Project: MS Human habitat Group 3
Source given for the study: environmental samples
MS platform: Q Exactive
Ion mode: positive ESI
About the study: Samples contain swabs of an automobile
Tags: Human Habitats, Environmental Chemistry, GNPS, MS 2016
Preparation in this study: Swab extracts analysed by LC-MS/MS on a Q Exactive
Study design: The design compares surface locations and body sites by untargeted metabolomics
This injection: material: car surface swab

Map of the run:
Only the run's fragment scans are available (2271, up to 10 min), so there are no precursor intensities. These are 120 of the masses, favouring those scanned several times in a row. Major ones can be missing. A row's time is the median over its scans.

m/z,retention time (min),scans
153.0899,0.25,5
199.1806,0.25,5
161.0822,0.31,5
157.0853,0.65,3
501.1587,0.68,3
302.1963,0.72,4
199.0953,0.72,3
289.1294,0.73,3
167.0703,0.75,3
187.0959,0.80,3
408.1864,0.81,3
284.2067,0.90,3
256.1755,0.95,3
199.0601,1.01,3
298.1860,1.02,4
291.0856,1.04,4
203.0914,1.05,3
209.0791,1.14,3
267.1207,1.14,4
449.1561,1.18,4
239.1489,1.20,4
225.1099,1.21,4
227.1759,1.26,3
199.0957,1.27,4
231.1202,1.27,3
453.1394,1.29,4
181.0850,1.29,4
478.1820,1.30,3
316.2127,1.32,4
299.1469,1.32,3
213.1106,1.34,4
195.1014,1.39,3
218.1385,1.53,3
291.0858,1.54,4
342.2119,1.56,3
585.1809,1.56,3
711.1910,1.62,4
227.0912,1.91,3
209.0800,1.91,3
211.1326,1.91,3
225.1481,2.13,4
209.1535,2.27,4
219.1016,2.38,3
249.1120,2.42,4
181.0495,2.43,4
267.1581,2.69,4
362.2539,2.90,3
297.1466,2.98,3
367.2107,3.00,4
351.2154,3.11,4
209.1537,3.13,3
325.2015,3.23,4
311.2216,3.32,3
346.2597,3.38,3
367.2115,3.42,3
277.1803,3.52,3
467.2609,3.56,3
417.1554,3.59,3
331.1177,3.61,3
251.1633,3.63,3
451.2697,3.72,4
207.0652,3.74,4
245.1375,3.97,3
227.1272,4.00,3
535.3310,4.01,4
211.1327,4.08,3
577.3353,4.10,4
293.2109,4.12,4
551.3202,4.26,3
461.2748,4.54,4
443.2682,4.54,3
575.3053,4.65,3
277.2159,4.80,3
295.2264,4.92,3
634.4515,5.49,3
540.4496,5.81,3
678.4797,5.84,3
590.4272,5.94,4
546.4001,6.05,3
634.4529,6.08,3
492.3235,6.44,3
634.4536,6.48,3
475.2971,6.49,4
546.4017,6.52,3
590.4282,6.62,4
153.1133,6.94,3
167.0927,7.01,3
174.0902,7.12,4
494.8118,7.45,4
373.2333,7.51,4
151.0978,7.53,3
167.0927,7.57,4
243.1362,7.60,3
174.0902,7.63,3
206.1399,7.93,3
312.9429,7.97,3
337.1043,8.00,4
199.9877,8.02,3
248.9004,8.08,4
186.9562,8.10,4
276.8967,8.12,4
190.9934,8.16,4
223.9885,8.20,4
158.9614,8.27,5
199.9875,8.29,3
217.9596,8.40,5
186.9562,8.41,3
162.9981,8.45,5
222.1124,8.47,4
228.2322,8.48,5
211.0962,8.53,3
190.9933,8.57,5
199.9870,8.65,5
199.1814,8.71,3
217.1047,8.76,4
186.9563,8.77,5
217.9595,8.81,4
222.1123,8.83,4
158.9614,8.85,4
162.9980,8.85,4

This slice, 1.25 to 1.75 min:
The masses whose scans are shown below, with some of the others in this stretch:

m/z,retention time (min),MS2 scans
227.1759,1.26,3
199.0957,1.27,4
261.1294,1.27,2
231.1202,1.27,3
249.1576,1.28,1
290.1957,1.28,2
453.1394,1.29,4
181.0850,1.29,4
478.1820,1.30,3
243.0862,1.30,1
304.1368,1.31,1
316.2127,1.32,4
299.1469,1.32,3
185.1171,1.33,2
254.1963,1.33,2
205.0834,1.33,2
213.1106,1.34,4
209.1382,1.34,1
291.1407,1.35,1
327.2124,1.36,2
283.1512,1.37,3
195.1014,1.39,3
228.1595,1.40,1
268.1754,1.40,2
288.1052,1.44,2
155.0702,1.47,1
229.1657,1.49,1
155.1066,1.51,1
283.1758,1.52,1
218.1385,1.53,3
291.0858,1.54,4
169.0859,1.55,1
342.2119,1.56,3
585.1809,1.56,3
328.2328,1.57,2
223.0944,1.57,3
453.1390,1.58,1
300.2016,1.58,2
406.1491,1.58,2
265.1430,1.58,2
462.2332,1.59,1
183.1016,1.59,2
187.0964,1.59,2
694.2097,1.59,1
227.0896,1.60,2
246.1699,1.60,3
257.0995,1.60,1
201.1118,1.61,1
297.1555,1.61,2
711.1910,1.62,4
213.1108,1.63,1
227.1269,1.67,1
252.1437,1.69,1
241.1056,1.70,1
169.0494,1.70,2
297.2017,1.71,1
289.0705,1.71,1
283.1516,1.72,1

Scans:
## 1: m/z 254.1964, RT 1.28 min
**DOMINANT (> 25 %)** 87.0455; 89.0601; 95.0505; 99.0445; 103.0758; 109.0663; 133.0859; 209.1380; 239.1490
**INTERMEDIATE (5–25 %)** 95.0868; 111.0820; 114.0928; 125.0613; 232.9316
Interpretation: Best ion formula, uncertain: C11H28NO5+.

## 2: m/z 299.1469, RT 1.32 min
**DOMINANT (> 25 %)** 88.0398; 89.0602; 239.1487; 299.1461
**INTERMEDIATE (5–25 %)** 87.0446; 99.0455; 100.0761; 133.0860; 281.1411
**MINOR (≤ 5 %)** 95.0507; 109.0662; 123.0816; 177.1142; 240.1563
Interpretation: Best ion formula, uncertain: C13H24NaO6+. This scan alone may not settle the call.
Peaks: 87.0446 C4H7O2+; 89.0602 C4H9O2+; 239.1487 C10H23O6+ loss of C3HNa; 299.1461 C13H24NaO6+ precursor

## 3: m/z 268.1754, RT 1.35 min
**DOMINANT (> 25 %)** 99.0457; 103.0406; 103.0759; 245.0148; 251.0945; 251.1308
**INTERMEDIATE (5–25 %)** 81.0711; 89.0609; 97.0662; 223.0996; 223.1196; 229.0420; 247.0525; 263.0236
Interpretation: Best ion formula, uncertain: C11H26NO6+.

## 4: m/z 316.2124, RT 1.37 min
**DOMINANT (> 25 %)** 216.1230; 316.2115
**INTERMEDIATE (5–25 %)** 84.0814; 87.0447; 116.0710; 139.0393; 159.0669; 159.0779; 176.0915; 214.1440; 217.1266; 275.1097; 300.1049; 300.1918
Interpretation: Tentatively COC(=O)CCC(=O)OCCN1C(C)(C)CC(O)CC1(C)C (C16H29NO5, [M+H]+).
Peaks: 84.0814 C5H10N+; 87.0447 C4H7O2+; 116.0710 C5H10NO2+; 139.0393 C7H7O3+; 176.0915 C7H14NO4+ loss of C9H16O; 214.1440 C11H20NO3+ loss of C5H10O2; 216.1230 C10H18NO4+ loss of C6H12O; 316.2115 C16H30NO5+ precursor
Candidates for C16H29NO5 [M+H]+, with the chance of each: COC(=O)CCC(=O)OCCN1C(C)(C)CC(O)CC1(C)C: 62%; not listed: 38%

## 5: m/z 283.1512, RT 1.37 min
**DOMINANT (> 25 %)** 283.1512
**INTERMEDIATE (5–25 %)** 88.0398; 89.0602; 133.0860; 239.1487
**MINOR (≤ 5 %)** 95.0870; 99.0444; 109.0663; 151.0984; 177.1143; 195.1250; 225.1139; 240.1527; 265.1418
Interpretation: Best ion formula, uncertain: C13H24NaO5+. This scan alone may not settle the call.
Peaks: 89.0602 C4H9O2+ loss of C9H15NaO3; 99.0444 C5H7O2+ loss of C8H17NaO3; 265.1418 C13H22NaO4+ loss of H2O; 283.1512 C13H24NaO5+ precursor

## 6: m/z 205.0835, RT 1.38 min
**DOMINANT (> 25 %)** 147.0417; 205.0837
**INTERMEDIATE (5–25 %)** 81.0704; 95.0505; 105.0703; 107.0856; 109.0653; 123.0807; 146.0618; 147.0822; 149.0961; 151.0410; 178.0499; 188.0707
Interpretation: Likely formula C10H14O3 ([M+Na]+, ion C10H14NaO3+). This ion alone may not settle the call.
Peaks: 81.0704 C6H9+ loss of C4H5NaO3; 105.0703 C8H9+ loss of C2H5NaO3; 107.0856 C8H11+ loss of C2H3NaO3; 109.0653 C7H9O+ loss of C3H5NaO2; 147.0417 C7H8NaO2+ loss of C3H6O; 205.0837 C10H14NaO3+ precursor

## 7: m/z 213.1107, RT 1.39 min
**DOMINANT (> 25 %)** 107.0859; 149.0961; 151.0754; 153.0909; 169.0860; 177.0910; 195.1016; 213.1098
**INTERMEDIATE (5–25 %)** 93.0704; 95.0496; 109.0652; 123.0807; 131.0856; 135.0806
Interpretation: Mass differences fit H2O to 195.1016, 2 H2O to 177.0910, C2H4O2 to 153.0909, CH2O2 + H2O to 149.0961. Low-mass fragments fit 149.0961 C10H13O+, 109.0652 C7H9O+, 107.0859 C8H11+, 95.0496 C6H7O+, 93.0704 C7H9+. No formula scored well. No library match.

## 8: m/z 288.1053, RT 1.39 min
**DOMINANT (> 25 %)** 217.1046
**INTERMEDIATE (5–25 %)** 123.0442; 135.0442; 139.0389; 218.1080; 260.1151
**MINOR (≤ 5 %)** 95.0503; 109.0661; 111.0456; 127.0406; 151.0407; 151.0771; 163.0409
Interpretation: Low-mass fragments fit 123.0442 C7H7O2+. Candidate ion formulas, none certain: C16H18NO2S+ 0.14. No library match.

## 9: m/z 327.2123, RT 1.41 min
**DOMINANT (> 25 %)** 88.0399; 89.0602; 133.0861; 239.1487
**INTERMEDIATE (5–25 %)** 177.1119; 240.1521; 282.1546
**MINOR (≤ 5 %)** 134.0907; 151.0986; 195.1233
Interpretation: Likely formula C13H27NO7 ([M+NH4]+, ion C13H31N2O7+).
Peaks: 88.0399 C3H6NO2+; 89.0602 C4H9O2+; 177.1119 C8H17O4+ loss of C5H14N2O3; 239.1487 C10H23O6+ loss of C3H8N2O; 282.1546 C11H24NO7+ loss of C2H7N

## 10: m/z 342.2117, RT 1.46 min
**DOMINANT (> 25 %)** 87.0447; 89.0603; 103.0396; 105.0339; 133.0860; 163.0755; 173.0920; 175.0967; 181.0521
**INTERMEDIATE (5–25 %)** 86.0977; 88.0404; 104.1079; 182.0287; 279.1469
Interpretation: Likely formula C14H28O8 ([M+NH4]+, ion C14H32NO8+).
Peaks: 87.0447 C4H7O2+; 89.0603 C4H9O2+; 103.0396 C4H7O3+; 105.0339 C7H5O+; 163.0755 C10H11O2+; 175.0967 C8H15O4+

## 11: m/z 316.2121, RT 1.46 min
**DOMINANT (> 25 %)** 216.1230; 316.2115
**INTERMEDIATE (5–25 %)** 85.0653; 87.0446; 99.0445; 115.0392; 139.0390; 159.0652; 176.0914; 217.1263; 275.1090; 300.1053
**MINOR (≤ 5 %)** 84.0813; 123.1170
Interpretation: Tentatively COC(=O)CCC(=O)OCCN1C(C)(C)CC(O)CC1(C)C (C16H29NO5, [M+H]+).
Peaks: 84.0813 C5H10N+; 85.0653 C5H9O+; 87.0446 C4H7O2+; 99.0445 C5H7O2+; 115.0392 C5H7O3+; 123.1170 C9H15+ loss of C7H15NO5; 139.0390 C7H7O3+; 159.0652 C7H11O4+ loss of C9H19NO; 176.0914 C7H14NO4+ loss of C9H16O; 216.1230 C10H18NO4+ loss of C6H12O; 316.2115 C16H30NO5+ precursor
Candidates for C16H29NO5 [M+H]+, with the chance of each: COC(=O)CCC(=O)OCCN1C(C)(C)CC(O)CC1(C)C: 61%; C=C(CC(=O)OC)OOCCN1C(C)(C)CC(O)CC1(C)C: 6%; COC(=O)CCC(=O)OCCN1C(C)(C)CCC(O)C1(C)C: 3%; not listed: 30%

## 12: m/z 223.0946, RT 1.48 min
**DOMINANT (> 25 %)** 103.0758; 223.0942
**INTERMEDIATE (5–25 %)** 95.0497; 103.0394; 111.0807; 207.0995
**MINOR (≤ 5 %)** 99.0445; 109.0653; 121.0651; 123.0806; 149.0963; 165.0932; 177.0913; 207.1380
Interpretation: Best ion formula, uncertain: C10H16NaO4+. This scan alone may not settle the call.
Peaks: 95.0497 C6H7O+ loss of C4H9NaO3; 99.0445 C5H7O2+ loss of C5H9NaO2; 103.0394 C4H7O3+ loss of C6H9NaO; 103.0758 C5H11O2+ loss of C5H5NaO2; 109.0653 C7H9O+ loss of C3H7NaO3; 111.0807 C7H11O+ loss of C3H5NaO3; 121.0651 C8H9O+; 149.0963 C10H13O+; 223.0942 C10H16NaO4+ precursor

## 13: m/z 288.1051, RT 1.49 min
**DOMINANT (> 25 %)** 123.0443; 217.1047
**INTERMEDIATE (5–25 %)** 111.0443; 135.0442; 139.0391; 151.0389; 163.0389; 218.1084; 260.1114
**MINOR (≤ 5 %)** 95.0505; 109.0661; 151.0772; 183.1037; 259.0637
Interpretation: Low-mass fragments fit 123.0443 C7H7O2+, 111.0443 C6H7O2+. Candidate ion formulas, none certain: C10H19NNaO7+ 0.39; C16H18NO2S+ 0.38. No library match.

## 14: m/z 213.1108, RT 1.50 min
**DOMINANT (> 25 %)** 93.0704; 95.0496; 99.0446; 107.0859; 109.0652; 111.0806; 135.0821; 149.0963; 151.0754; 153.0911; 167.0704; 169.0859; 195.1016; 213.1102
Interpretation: Mass differences fit H2O to 195.1016, C2H6O to 167.0704, C2H4O2 to 153.0911. Low-mass fragments fit 149.0963 C10H13O+, 111.0806 C7H11O+, 109.0652 C7H9O+, 107.0859 C8H11+, 99.0446 C5H7O2+, 95.0496 C6H7O+, 93.0704 C7H9+. No formula scored well. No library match.

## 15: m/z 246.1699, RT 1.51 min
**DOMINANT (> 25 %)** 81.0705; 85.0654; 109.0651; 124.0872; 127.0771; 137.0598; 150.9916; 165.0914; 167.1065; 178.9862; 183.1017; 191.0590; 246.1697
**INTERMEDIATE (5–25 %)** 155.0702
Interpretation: Best ion formula, uncertain: C12H24NO4+.

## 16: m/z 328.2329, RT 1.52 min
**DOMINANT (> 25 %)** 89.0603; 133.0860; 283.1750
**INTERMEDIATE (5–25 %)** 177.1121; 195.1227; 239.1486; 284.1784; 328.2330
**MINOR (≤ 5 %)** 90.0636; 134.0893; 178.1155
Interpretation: Tentatively CCOCCOCCOCCOCCOCCOCCO (C14H30O7, [M+NH4]+). Class: Organooxygen compounds.
Peaks: 89.0603 C4H9O2+; 177.1121 C8H17O4+; 195.1227 C8H19O5+ loss of C6H15NO2; 239.1486 C10H23O6+ loss of C4H11NO; 283.1750 C12H27O7+ loss of C2H7N; 328.2330 C14H34NO7+ precursor
Candidates for C14H30O7 [M+NH4]+, with the chance of each: CCOCCOCCOCCOCCOCCOCCO: 62%; not listed: 38%

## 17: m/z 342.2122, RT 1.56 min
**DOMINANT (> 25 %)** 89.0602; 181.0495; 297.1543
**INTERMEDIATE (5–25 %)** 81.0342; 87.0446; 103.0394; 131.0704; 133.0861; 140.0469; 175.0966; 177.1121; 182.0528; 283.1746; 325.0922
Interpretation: Best ion formula, uncertain: C14H32NO8+.
Peaks: 81.0342 C5H5O+; 87.0446 C4H7O2+; 89.0602 C4H9O2+; 103.0394 C4H7O3+; 131.0704 C6H11O3+; 175.0966 C8H15O4+; 177.1121 C8H17O4+ loss of C6H15NO4; 181.0495 C9H9O4+; 297.1543 C12H25O8+ loss of C2H7N

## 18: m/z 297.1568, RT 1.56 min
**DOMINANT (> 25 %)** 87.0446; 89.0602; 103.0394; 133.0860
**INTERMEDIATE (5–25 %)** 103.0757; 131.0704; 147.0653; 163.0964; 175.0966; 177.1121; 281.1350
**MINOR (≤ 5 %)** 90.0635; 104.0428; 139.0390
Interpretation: Likely magnesium adduct ion: MgC17H23NO2+.

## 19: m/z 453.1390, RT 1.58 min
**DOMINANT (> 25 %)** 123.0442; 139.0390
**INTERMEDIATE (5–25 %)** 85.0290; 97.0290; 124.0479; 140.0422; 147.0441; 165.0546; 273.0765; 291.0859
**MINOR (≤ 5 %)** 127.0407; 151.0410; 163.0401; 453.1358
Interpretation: Tentatively Catechin 7-O-glucopyranoside, OCC1OC(Oc2cc(O)c3c(c2)OC(c2ccc(O)c(O)c2)C(O)C3)C(O)C(O)C1O or a related isomer (C21H24O11, [M+H]+).
Peaks: 85.0290 C4H5O2+; 97.0290 C5H5O2+; 123.0442 C7H7O2+; 139.0390 C7H7O3+; 147.0441 C9H7O2+; 165.0546 C9H9O3+; 273.0765 C15H13O5+ loss of C6H12O6; 291.0859 C15H15O6+ loss of C6H10O5; 453.1358 C21H25O11+ precursor

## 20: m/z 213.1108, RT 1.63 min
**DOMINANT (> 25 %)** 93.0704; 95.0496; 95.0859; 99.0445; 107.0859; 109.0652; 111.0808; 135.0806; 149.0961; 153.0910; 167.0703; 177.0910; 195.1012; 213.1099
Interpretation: Mass differences fit H2O to 195.1012, C2H6O to 167.0703, C2H4O2 to 153.0910, CH2O2 + H2O to 149.0961. Low-mass fragments fit 149.0961 C10H13O+, 111.0808 C7H11O+, 109.0652 C7H9O+, 107.0859 C8H11+, 99.0445 C5H7O2+, 95.0859 C7H11+, 95.0496 C6H7O+, 93.0704 C7H9+. No formula scored well. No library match.

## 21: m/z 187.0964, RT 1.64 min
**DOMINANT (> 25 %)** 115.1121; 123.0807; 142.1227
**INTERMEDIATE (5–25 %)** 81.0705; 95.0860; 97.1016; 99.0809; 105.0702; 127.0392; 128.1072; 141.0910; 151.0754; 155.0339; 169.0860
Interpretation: Likely formula C9H14O4 ([M+H]+, ion C9H15O4+). This scan alone may not settle the call.
Peaks: 81.0705 C6H9+ loss of C3H6O4; 95.0860 C7H11+ loss of C2H4O4; 97.1016 C7H13+ loss of C2H2O4; 99.0809 C6H11O+ loss of C3H4O3; 105.0702 C8H9+; 115.1121 C7H15O+ loss of C2O3; 127.0392 C6H7O3+ loss of C3H8O; 141.0910 C8H13O2+ loss of CH2O2; 151.0754 C9H11O2+ loss of 2 H2O; 169.0860 C9H13O3+ loss of H2O

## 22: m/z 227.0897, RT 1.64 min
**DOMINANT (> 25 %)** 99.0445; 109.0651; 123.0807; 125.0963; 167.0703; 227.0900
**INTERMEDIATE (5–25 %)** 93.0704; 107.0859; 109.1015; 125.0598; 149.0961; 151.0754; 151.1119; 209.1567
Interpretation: Low-mass fragments fit 151.1119 C10H15O+, 149.0961 C10H13O+, 125.0598 C7H9O2+, 99.0445 C5H7O2+. No formula scored well. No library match.

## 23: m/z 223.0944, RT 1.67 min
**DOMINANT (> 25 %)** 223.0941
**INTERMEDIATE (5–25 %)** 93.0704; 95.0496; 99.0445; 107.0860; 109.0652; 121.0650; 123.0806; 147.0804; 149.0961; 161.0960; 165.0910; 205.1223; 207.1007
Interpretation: Likely formula C10H16O4 ([M+Na]+, ion C10H16NaO4+).
Peaks: 93.0704 C7H9+ loss of C3H7NaO4; 95.0496 C6H7O+ loss of C4H9NaO3; 99.0445 C5H7O2+ loss of C5H9NaO2; 107.0860 C8H11+ loss of C2H5NaO4; 109.0652 C7H9O+ loss of C3H7NaO3; 121.0650 C8H9O+; 147.0804 C10H11O+; 149.0961 C10H13O+; 165.0910 C10H13O2+; 223.0941 C10H16NaO4+ precursor

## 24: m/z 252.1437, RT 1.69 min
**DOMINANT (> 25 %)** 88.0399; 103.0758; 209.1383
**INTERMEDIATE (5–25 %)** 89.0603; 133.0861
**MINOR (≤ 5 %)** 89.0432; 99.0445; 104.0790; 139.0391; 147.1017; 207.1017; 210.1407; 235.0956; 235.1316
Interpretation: Tentatively 2-[2-[2-(2-methoxyethoxy)ethoxy]ethoxy]ethyl carbamate, COCCOCCOCCOCCOC(N)=O or a related isomer (C10H21NO6, [M+H]+). Class: Carboxylic acids and derivatives.
Peaks: 88.0399 C3H6NO2+ loss of C7H16O4; 89.0603 C4H9O2+ loss of C6H13NO4; 103.0758 C5H11O2+ loss of C5H11NO4; 139.0391 C7H7O3+; 147.1017 C7H15O3+ loss of C3H7NO3; 209.1383 C9H21O5+ loss of HNCO
Candidates for C10H21NO6 [M+H]+, with the chance of each: 2-[2-[2-(2-methoxyethoxy)ethoxy]ethoxy]ethyl carbamate, COCCOCCOCCOCCOC(N)=O: 42%; not listed: 58%

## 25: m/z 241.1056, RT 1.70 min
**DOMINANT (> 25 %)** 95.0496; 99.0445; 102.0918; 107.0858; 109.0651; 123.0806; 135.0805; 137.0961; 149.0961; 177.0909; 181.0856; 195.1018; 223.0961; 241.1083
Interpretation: Best ion formula, uncertain: C12H17O5+.
Peaks: 95.0496 C6H7O+ loss of C6H10O4; 99.0445 C5H7O2+ loss of C7H10O3; 107.0858 C8H11+ loss of C4H6O5; 109.0651 C7H9O+ loss of C5H8O4; 137.0961 C9H13O+ loss of C3H4O4; 149.0961 C10H13O+ loss of C2H4O4; 177.0909 C11H13O2+ loss of CH2O2 + H2O; 181.0856 C10H13O3+ loss of C2H4O2; 195.1018 C11H15O3+ loss of CH2O2; 223.0961 C12H15O4+ loss of H2O; 241.1083 C12H17O5+ precursor

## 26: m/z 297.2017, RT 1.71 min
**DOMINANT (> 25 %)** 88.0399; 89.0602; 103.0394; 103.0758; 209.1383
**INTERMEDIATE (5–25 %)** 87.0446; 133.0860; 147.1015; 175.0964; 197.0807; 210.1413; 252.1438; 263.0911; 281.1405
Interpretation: Best ion formula, uncertain: C12H29N2O6+.
Peaks: 87.0446 C4H7O2+; 88.0399 C3H6NO2+; 89.0602 C4H9O2+; 103.0394 C4H7O3+; 103.0758 C5H11O2+ loss of C7H18N2O4; 147.1015 C7H15O3+ loss of C5H14N2O3; 209.1383 C9H21O5+ loss of C3H8N2O; 252.1438 C10H22NO6+ loss of C2H7N

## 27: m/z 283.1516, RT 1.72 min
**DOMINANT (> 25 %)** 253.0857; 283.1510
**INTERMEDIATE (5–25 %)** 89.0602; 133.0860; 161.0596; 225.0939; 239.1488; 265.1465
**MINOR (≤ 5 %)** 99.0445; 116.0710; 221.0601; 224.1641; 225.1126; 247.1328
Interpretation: Best ion formula, uncertain: C13H24NaO5+.

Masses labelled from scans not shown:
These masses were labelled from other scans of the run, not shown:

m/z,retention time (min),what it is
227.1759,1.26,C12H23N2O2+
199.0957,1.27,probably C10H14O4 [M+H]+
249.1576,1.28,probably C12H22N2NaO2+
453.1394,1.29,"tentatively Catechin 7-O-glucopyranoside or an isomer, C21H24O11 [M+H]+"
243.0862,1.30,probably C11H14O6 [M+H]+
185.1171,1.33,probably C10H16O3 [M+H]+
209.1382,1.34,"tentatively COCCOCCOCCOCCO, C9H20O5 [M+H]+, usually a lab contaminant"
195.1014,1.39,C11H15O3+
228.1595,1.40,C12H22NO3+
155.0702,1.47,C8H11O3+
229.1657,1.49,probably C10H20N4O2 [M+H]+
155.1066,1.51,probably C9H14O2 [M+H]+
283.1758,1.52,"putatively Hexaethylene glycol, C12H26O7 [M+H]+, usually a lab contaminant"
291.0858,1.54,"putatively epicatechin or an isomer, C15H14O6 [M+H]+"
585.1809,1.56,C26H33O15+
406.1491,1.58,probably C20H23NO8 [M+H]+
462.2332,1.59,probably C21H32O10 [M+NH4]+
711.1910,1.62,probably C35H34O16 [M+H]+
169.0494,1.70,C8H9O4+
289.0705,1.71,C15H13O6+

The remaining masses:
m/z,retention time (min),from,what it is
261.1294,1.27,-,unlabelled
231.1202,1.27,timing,"probably [M+Na]+ of the molecule that gives 209.1382 (tentatively COCCOCCOCCOCCO), usually a lab contaminant"
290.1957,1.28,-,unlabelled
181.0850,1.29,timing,probably [M+H-H2O]+ of the molecule that gives 199.0957 (C10H14O4)
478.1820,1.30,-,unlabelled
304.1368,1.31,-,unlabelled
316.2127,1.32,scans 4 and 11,"tentatively COC(=O)CCC(=O)OCCN1C(C)(C)CC(O)CC1(C)C, C16H29NO5 [M+H]+, usually a lab contaminant"
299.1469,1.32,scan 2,tentatively C13H24NaO6+
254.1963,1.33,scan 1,tentatively C11H28NO5+
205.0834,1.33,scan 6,probably C10H14O3 [M+Na]+
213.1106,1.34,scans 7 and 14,unlabelled
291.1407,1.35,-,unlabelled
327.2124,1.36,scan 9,probably C13H27NO7 [M+NH4]+
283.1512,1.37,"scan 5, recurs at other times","tentatively C13H24NaO5+ (perhaps background, or a peak's tail)"
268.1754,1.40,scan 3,tentatively C11H26NO6+
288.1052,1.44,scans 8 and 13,unlabelled
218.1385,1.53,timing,probably [M+NH4]+ of the molecule that gives 223.0944 (C10H16O4)
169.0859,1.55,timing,probably [M+H-H2O]+ of the molecule that gives 187.0964 (C9H14O4)
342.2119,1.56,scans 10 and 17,probably C14H28O8 [M+NH4]+
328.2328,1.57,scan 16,"tentatively CCOCCOCCOCCOCCOCCOCCO, C14H30O7 [M+NH4]+, usually a lab contaminant"
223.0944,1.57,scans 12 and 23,probably C10H16O4 [M+Na]+
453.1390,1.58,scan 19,"tentatively Catechin 7-O-glucopyranoside or an isomer, C21H24O11 [M+H]+"
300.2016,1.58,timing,"probably [M+NH4]+ of the molecule that gives 283.1758 (putatively Hexaethylene glycol), usually a lab contaminant"
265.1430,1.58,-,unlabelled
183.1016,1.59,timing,probably [M+H-H2O]+ of the molecule that gives 223.0944 (C10H16O4)
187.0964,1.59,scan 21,probably C9H14O4 [M+H]+
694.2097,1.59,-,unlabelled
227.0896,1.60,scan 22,unlabelled
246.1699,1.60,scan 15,tentatively C12H24NO4+
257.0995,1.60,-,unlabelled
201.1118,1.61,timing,probably [M+H]+ of the molecule that gives 223.0944 (C10H16O4)
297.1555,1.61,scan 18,probably a magnesium adduct ion
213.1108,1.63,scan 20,unlabelled
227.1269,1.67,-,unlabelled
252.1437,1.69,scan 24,"tentatively 2-[2-[2-(2-methoxyethoxy)ethoxy]ethoxy]ethyl carbamate or an isomer, C10H21NO6 [M+H]+, usually a lab contaminant"
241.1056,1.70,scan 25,tentatively C12H17O5+
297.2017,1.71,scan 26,tentatively C12H29N2O6+
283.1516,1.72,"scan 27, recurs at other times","tentatively C13H24NaO5+ (perhaps background, or a peak's tail)"

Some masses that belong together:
- At 1.27 min, 2 masses probably come from one molecule, C10H14O4: 199.0957 [M+H]+ and 181.0850 [M+H-H2O]+.
- At 1.34 min, 2 masses probably come from one molecule, tentatively COCCOCCOCCOCCO (C9H20O5), usually a lab contaminant: 209.1382 [M+H]+ and 231.1202 [M+Na]+.
- At 1.52 min, 2 masses probably come from one molecule, putatively Hexaethylene glycol (C12H26O7), usually a lab contaminant: 283.1758 [M+H]+ and 300.2016 [M+NH4]+.
- At 1.57 min, 4 masses probably come from one molecule, C10H16O4: 223.0944 [M+Na]+, 201.1118 [M+H]+, 218.1385 [M+NH4]+ and 183.1016 [M+H-H2O]+.
- At 1.59 min, 2 masses probably come from one molecule, C9H14O4: 187.0964 [M+H]+ and 169.0859 [M+H-H2O]+.